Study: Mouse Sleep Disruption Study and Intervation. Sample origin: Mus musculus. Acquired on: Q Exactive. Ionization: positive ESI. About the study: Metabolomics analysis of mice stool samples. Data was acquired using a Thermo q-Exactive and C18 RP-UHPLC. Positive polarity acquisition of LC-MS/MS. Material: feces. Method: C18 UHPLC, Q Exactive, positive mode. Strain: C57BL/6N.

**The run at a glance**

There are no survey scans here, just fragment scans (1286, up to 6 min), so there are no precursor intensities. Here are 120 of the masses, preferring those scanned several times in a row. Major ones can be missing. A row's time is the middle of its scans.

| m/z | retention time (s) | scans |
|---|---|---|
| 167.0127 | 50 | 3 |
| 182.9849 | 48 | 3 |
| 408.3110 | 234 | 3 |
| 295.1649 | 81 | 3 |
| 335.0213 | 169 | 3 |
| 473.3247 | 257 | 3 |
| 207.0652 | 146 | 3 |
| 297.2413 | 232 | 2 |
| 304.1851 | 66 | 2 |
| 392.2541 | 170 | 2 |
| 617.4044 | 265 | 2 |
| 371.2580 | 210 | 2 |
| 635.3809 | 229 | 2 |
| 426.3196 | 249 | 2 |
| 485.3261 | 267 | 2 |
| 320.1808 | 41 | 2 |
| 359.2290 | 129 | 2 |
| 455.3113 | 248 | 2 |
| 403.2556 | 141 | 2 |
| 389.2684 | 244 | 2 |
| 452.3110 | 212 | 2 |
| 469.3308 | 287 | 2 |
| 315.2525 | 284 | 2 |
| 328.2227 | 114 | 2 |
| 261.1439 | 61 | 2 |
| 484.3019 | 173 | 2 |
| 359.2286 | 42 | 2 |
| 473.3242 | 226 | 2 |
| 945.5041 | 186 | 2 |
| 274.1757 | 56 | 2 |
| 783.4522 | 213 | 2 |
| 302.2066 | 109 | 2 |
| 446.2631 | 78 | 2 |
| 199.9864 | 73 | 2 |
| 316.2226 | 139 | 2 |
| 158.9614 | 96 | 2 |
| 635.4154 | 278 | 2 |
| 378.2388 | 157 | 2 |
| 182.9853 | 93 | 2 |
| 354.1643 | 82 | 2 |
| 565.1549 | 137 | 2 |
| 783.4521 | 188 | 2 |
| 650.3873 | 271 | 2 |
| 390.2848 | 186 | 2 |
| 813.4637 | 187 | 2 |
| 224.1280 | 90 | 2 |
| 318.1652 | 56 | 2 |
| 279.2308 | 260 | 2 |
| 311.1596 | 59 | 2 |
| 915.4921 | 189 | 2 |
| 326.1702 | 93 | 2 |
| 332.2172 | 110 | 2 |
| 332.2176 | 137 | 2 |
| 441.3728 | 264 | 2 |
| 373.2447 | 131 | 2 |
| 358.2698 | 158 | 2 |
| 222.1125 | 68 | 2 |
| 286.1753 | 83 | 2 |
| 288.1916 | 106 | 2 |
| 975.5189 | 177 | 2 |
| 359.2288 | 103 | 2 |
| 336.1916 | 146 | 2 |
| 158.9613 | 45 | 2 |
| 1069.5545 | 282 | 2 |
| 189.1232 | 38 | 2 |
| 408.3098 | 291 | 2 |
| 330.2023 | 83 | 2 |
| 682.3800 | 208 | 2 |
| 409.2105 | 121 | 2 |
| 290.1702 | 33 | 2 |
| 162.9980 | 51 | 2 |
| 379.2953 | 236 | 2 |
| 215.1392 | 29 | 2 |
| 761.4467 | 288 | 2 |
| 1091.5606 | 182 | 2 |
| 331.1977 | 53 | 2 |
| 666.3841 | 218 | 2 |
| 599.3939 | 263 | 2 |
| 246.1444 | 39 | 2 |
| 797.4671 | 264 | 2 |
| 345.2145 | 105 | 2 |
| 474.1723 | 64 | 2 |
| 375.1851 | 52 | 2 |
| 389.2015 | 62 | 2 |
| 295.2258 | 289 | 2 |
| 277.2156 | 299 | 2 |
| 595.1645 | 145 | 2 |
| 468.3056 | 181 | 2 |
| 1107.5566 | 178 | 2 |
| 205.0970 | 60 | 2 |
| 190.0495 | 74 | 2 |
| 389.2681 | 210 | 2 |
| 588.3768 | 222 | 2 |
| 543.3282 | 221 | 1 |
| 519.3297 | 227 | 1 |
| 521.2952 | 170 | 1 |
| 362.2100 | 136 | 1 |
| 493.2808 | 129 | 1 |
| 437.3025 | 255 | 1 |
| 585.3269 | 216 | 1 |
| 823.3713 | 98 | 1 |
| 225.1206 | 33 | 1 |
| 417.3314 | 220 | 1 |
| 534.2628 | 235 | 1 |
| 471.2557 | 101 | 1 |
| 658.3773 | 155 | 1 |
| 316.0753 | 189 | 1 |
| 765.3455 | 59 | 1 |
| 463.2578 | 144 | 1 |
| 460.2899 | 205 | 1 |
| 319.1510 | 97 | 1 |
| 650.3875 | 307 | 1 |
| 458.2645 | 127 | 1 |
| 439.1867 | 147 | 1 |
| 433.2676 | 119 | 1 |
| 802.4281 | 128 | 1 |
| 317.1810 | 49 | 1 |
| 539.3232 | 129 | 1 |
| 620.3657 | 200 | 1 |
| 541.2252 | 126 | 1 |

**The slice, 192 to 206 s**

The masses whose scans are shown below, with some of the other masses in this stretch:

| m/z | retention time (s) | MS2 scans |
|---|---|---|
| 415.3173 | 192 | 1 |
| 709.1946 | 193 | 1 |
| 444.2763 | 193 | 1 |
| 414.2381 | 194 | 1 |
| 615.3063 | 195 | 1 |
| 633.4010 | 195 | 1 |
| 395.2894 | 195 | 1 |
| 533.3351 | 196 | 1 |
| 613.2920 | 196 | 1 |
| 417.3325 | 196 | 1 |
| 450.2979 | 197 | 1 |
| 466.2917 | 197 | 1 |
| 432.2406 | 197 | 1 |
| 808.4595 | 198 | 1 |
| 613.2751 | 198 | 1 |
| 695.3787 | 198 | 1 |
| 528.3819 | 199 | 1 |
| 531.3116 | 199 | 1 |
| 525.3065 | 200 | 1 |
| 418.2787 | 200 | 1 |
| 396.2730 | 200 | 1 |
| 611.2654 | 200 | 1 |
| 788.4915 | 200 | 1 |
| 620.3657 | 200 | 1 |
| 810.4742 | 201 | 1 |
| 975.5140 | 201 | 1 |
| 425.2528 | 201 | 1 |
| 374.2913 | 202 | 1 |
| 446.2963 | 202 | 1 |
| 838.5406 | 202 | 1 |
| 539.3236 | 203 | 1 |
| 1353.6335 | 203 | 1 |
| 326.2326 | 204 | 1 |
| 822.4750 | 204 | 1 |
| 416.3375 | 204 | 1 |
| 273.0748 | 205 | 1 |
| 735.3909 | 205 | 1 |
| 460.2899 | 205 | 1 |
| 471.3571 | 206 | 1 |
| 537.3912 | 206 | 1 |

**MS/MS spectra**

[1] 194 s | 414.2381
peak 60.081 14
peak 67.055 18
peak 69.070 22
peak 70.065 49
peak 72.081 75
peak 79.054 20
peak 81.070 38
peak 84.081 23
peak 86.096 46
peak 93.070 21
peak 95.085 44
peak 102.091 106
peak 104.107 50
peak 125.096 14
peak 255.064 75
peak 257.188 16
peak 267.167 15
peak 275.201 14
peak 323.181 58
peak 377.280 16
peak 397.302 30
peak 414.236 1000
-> Fragments with one fitting formula: 104.107 C5H14NO+, 95.085 C7H11+, 86.096 C5H12N+, 72.081 C4H10N+, 70.065 C4H8N+. Tentative formulas, best first: C23H32N3O4+, score 0.29.

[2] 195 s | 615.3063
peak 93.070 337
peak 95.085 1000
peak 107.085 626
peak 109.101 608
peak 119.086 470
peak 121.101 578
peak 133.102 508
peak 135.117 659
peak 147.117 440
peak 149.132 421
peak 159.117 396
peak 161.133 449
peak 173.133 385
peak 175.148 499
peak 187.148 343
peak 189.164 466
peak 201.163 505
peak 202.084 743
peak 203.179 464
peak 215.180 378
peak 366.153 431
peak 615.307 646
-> Fragments with one fitting formula: 135.117 C10H15+, 121.101 C9H13+, 109.101 C8H13+, 107.085 C8H11+, 95.085 C7H11+.

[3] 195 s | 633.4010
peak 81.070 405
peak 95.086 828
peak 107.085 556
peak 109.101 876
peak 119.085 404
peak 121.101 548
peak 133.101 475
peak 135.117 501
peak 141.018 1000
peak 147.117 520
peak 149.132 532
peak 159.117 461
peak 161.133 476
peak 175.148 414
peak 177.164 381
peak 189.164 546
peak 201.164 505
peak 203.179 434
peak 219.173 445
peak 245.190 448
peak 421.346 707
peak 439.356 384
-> Fragments with one fitting formula: 149.132 C11H17+, 121.101 C9H13+, 109.101 C8H13+, 107.085 C8H11+, 95.086 C7H11+.

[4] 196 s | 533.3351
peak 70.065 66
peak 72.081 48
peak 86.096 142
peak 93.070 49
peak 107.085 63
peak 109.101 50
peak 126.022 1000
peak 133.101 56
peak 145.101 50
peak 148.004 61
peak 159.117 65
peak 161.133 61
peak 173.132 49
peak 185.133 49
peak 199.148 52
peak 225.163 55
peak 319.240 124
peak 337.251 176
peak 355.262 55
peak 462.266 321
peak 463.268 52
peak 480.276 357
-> Fragments with one fitting formula: 161.133 C12H17+, 159.117 C12H15+, 107.085 C8H11+, 86.096 C5H12N+, 70.065 C4H8N+.

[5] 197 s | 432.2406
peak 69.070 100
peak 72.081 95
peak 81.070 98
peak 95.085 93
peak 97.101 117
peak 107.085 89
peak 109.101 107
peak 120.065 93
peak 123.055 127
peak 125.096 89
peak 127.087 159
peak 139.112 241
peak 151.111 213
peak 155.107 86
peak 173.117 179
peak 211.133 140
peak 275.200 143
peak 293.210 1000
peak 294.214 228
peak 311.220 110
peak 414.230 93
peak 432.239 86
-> Tentative composition C21H38NO6S+. (p = 0.74)

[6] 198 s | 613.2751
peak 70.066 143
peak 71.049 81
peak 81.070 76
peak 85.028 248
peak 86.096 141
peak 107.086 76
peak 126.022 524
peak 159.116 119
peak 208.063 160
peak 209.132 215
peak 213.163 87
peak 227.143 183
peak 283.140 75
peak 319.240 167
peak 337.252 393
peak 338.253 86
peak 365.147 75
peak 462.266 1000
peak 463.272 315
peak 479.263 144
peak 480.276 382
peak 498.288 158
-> Fragments with one fitting formula: 107.086 C8H11+, 86.096 C5H12N+, 85.028 C4H5O2+, 71.049 C4H7O+, 70.066 C4H8N+.

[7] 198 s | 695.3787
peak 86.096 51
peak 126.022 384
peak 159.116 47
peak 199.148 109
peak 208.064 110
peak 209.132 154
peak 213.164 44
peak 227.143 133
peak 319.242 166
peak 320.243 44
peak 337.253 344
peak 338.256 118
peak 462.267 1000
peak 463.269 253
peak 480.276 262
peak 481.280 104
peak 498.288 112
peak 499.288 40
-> Tentatively CC(CCC(=O)NCCS(=O)(=O)O)C1CCC2C3C(O)CC4CC(OC5OC(CO)C(O)C(O)C5O)CCC4(C)C3CC(O)C12C or a related isomer (C32H55NO12S, [M+NH4]+). (p = 0.52).
Candidates for C32H55NO12S [M+NH4]+, with the chance of each:
0.19 CC(CCC(=O)NCCS(=O)(=O)O)C1CCC2C3C(O)CC4CC(OC5OC(CO)C(O)C(O)C5O)CCC4(C)C3CC(O)C12C
0.81 other

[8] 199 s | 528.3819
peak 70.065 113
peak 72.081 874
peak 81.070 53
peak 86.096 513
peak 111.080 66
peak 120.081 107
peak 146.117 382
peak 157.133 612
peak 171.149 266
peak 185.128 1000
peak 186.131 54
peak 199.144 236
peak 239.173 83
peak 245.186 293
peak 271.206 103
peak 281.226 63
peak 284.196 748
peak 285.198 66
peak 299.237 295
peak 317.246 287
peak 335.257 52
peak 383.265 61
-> Fragments with one fitting formula: 120.081 C8H10N+, 86.096 C5H12N+, 81.070 C6H9+, 72.081 C4H10N+, 70.065 C4H8N+.

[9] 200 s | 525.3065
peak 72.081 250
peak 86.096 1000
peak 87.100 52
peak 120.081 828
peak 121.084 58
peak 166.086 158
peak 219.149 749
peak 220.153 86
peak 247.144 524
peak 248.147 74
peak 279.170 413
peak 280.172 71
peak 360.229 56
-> Likely formula C29H40N4O5 ([M+H]+, ion C29H41N4O5+). (p = 0.99).
Candidates for C29H40N4O5 [M+H]+, with the chance of each:
0.18 CC(C)CC(NC(=O)C(NC(=O)C(N)Cc1ccccc1)C(C)C)C(=O)NC(Cc1ccccc1)C(=O)O (in silico)
0.05 CCC(C)C(NC(=O)C(NC(=O)C(N)Cc1ccccc1)C(C)C)C(=O)NC(Cc1ccccc1)C(=O)O (in silico)
0.77 other

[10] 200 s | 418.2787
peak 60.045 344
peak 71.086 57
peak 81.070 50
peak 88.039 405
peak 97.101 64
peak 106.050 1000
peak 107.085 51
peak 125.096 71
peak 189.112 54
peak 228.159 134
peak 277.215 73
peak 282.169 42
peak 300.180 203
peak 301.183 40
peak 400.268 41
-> Level 3: related to the [M+H]+ ion of 3-hydroxyhexadecanoyl serine, CCCCCCCCCCCCCC(O)CC(=O)NC(CO)C(=O)O, with +C2H2O2 (+58.0055 Da). So [M+H]+ of C21H39NO7. The formula is firmer than the structure.

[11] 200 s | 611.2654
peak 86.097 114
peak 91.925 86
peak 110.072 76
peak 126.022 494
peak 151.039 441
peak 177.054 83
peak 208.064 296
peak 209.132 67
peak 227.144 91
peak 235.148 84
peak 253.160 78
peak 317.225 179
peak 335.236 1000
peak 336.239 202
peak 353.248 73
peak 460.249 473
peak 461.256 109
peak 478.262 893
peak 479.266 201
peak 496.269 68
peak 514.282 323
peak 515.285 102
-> Likely formula C26H43NO10S2 ([M+NH4]+, ion C26H47N2O10S2+). (p = 0.80)

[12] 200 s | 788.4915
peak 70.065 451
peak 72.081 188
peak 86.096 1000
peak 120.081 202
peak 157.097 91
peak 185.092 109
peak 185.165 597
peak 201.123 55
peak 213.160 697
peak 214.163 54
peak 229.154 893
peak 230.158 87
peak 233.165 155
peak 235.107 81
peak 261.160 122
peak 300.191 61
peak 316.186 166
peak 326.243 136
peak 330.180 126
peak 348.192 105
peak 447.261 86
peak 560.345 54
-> Likely formula C40H65N7O9 ([M+H]+, ion C40H66N7O9+). (p = 0.98) Likely class: Polypeptides.

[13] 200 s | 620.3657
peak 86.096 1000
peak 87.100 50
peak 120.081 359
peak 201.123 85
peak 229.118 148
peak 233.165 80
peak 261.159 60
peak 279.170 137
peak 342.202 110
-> Likely formula C31H49N5O8 ([M+H]+, ion C31H50N5O8+). (p = 0.97) Likely class: Carboxylic acids and derivatives.

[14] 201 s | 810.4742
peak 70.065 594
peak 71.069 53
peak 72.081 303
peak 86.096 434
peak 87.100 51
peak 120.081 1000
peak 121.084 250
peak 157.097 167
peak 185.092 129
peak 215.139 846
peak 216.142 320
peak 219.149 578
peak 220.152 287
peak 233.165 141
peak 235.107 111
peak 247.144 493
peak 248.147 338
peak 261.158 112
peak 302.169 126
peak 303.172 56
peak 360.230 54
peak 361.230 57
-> Comes out with scan 12, and the two masses fit one molecule, C40H65N7O9, as [M+H]+ there and [M+Na]+ here. That would make the ion C40H65N7NaO9+.

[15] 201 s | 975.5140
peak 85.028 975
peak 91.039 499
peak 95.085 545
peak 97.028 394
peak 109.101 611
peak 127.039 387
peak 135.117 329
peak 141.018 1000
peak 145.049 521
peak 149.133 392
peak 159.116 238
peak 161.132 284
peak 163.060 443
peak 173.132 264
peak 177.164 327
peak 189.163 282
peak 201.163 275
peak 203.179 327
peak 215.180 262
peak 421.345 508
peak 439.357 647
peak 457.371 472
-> The ion is C48H79O20+. (p = 1.00)

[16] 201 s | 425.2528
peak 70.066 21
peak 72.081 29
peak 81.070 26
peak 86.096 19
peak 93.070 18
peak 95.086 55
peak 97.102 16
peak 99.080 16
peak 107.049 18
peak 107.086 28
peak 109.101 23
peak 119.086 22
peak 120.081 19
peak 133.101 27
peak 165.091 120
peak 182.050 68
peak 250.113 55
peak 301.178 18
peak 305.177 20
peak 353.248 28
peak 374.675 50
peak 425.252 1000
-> Fragments with one fitting formula: 133.101 C10H13+, 107.086 C8H11+, 95.086 C7H11+, 81.070 C6H9+, 72.081 C4H10N+.

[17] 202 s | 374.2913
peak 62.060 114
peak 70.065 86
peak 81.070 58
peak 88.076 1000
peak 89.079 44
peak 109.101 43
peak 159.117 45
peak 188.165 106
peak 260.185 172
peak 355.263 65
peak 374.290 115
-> Likely formula C20H39NO5 ([M+H]+, ion C20H40NO5+). A better scan would help confirm this. (p = 0.73)

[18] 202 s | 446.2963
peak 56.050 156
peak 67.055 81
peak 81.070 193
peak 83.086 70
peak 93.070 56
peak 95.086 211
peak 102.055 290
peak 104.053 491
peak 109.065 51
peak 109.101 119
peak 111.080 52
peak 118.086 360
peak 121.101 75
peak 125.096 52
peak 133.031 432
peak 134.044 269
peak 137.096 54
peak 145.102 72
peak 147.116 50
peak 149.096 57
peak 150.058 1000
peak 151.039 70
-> Likely formula C23H43NO5S ([M+H]+, ion C23H44NO5S+). (p = 0.89) Likely class: Carboxylic acids and derivatives.

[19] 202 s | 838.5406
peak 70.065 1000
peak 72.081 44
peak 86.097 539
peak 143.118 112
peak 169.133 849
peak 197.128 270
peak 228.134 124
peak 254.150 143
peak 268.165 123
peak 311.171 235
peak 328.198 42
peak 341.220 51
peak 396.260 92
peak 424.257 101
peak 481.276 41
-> Fragments with one fitting formula: 143.118 C7H15N2O+, 86.097 C5H12N+, 70.065 C4H8N+.

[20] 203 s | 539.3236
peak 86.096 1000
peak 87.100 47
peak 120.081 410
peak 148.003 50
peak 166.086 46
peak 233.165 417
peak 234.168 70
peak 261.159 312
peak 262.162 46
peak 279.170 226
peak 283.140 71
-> The ion is C30H43N4O5+. (p = 1.00) Likely class: Polypeptides.

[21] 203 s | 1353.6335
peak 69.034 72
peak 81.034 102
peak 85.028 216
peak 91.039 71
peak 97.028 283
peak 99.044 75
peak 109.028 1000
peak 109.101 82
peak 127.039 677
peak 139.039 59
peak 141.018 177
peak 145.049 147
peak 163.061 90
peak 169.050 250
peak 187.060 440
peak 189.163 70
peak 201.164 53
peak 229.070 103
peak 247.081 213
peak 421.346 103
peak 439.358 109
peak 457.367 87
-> Tentative composition C63H101O31+. (p = 0.78)

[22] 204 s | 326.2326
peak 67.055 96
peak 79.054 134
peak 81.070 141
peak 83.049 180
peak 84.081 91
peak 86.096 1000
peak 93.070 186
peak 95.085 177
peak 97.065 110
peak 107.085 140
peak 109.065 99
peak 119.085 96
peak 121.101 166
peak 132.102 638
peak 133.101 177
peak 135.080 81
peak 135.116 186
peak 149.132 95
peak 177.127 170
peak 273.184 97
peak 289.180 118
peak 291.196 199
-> The ion is C18H32NO4+. (p = 1.00). Likely class: Carboxylic acids and derivatives.
Candidates for C18H31NO4 [M+H]+, with the chance of each:
0.21 N-<9,10-dihydrojasmonoyl>-(S)-isoleucine, CCCCCC1C(=O)CCC1CC(=O)NC(C(=O)O)C(C)CC
0.79 other

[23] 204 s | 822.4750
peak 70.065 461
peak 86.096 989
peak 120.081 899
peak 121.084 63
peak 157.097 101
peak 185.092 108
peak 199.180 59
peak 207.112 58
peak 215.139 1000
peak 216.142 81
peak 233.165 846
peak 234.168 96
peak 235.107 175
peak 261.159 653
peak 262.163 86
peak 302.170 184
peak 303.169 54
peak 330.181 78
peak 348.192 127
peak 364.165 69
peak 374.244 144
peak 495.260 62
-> Likely formula C43H63N7O9 ([M+H]+, ion C43H64N7O9+). (p = 0.92)

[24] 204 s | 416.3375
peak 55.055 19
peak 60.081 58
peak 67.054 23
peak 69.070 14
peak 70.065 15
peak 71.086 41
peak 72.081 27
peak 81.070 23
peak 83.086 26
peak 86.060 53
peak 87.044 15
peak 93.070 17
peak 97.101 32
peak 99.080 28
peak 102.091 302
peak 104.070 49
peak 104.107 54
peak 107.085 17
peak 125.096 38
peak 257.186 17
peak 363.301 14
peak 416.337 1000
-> Tentative composition C23H46NO5+. (p = 0.85)

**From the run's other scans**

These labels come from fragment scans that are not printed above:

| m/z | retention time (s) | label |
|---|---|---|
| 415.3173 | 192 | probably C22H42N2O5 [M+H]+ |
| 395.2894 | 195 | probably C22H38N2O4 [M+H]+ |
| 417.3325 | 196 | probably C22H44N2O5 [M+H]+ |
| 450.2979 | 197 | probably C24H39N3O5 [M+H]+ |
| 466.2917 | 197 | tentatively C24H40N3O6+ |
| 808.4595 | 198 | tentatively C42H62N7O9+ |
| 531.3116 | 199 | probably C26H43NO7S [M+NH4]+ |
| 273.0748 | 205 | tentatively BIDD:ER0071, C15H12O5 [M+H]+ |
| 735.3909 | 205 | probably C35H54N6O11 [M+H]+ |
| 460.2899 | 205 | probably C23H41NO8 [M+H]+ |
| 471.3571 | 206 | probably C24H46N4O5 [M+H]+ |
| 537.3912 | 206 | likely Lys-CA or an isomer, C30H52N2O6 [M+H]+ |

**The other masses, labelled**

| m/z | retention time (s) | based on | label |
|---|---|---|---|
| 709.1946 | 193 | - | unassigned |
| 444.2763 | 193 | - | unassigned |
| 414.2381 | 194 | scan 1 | unassigned |
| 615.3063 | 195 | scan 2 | unassigned |
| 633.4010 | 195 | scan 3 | unassigned |
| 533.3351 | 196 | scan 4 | unassigned |
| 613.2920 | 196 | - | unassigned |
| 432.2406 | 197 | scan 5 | tentatively C21H38NO6S+ |
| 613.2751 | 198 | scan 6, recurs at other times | unassigned (perhaps background, or a peak's tail) |
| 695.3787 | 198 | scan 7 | tentatively CC(CCC(=O)NCCS(=O)(=O)O)C1CCC2C3C(O)CC4CC(OC5OC(CO)C(O)C(O)C5O)CCC4(C)C3CC(O)C12C or an isomer, C32H55NO12S [M+NH4]+ |
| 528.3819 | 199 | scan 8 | unassigned |
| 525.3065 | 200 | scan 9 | probably C29H40N4O5 [M+H]+ |
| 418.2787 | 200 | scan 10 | probably C21H39NO7 [M+H]+ |
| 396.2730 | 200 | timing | probably [M+Na]+ of the molecule that gives 374.2913 (C20H39NO5) |
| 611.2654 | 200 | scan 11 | probably C26H43NO10S2 [M+NH4]+ |
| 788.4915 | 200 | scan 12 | probably C40H65N7O9 [M+H]+ |
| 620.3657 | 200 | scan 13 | probably C31H49N5O8 [M+H]+ |
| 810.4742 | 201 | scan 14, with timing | probably [M+Na]+ of the molecule that gives 788.4915 (C40H65N7O9) |
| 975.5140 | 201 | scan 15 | C48H79O20+ |
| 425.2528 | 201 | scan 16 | unassigned |
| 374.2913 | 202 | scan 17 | probably C20H39NO5 [M+H]+ |
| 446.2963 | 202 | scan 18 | probably C23H43NO5S [M+H]+ |
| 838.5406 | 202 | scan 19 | unassigned |
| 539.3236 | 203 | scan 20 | C30H43N4O5+ |
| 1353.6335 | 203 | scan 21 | tentatively C63H101O31+ |
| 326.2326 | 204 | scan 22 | C18H32NO4+ |
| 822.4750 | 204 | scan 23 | probably C43H63N7O9 [M+H]+ |
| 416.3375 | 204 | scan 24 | tentatively C23H46NO5+ |

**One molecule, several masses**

- At 200 s, 2 masses probably come from one molecule, C40H65N7O9: 788.4915 [M+H]+ and 810.4742 [M+Na]+.
- At 202 s, 2 masses probably come from one molecule, C20H39NO5: 374.2913 [M+H]+ and 396.2730 [M+Na]+.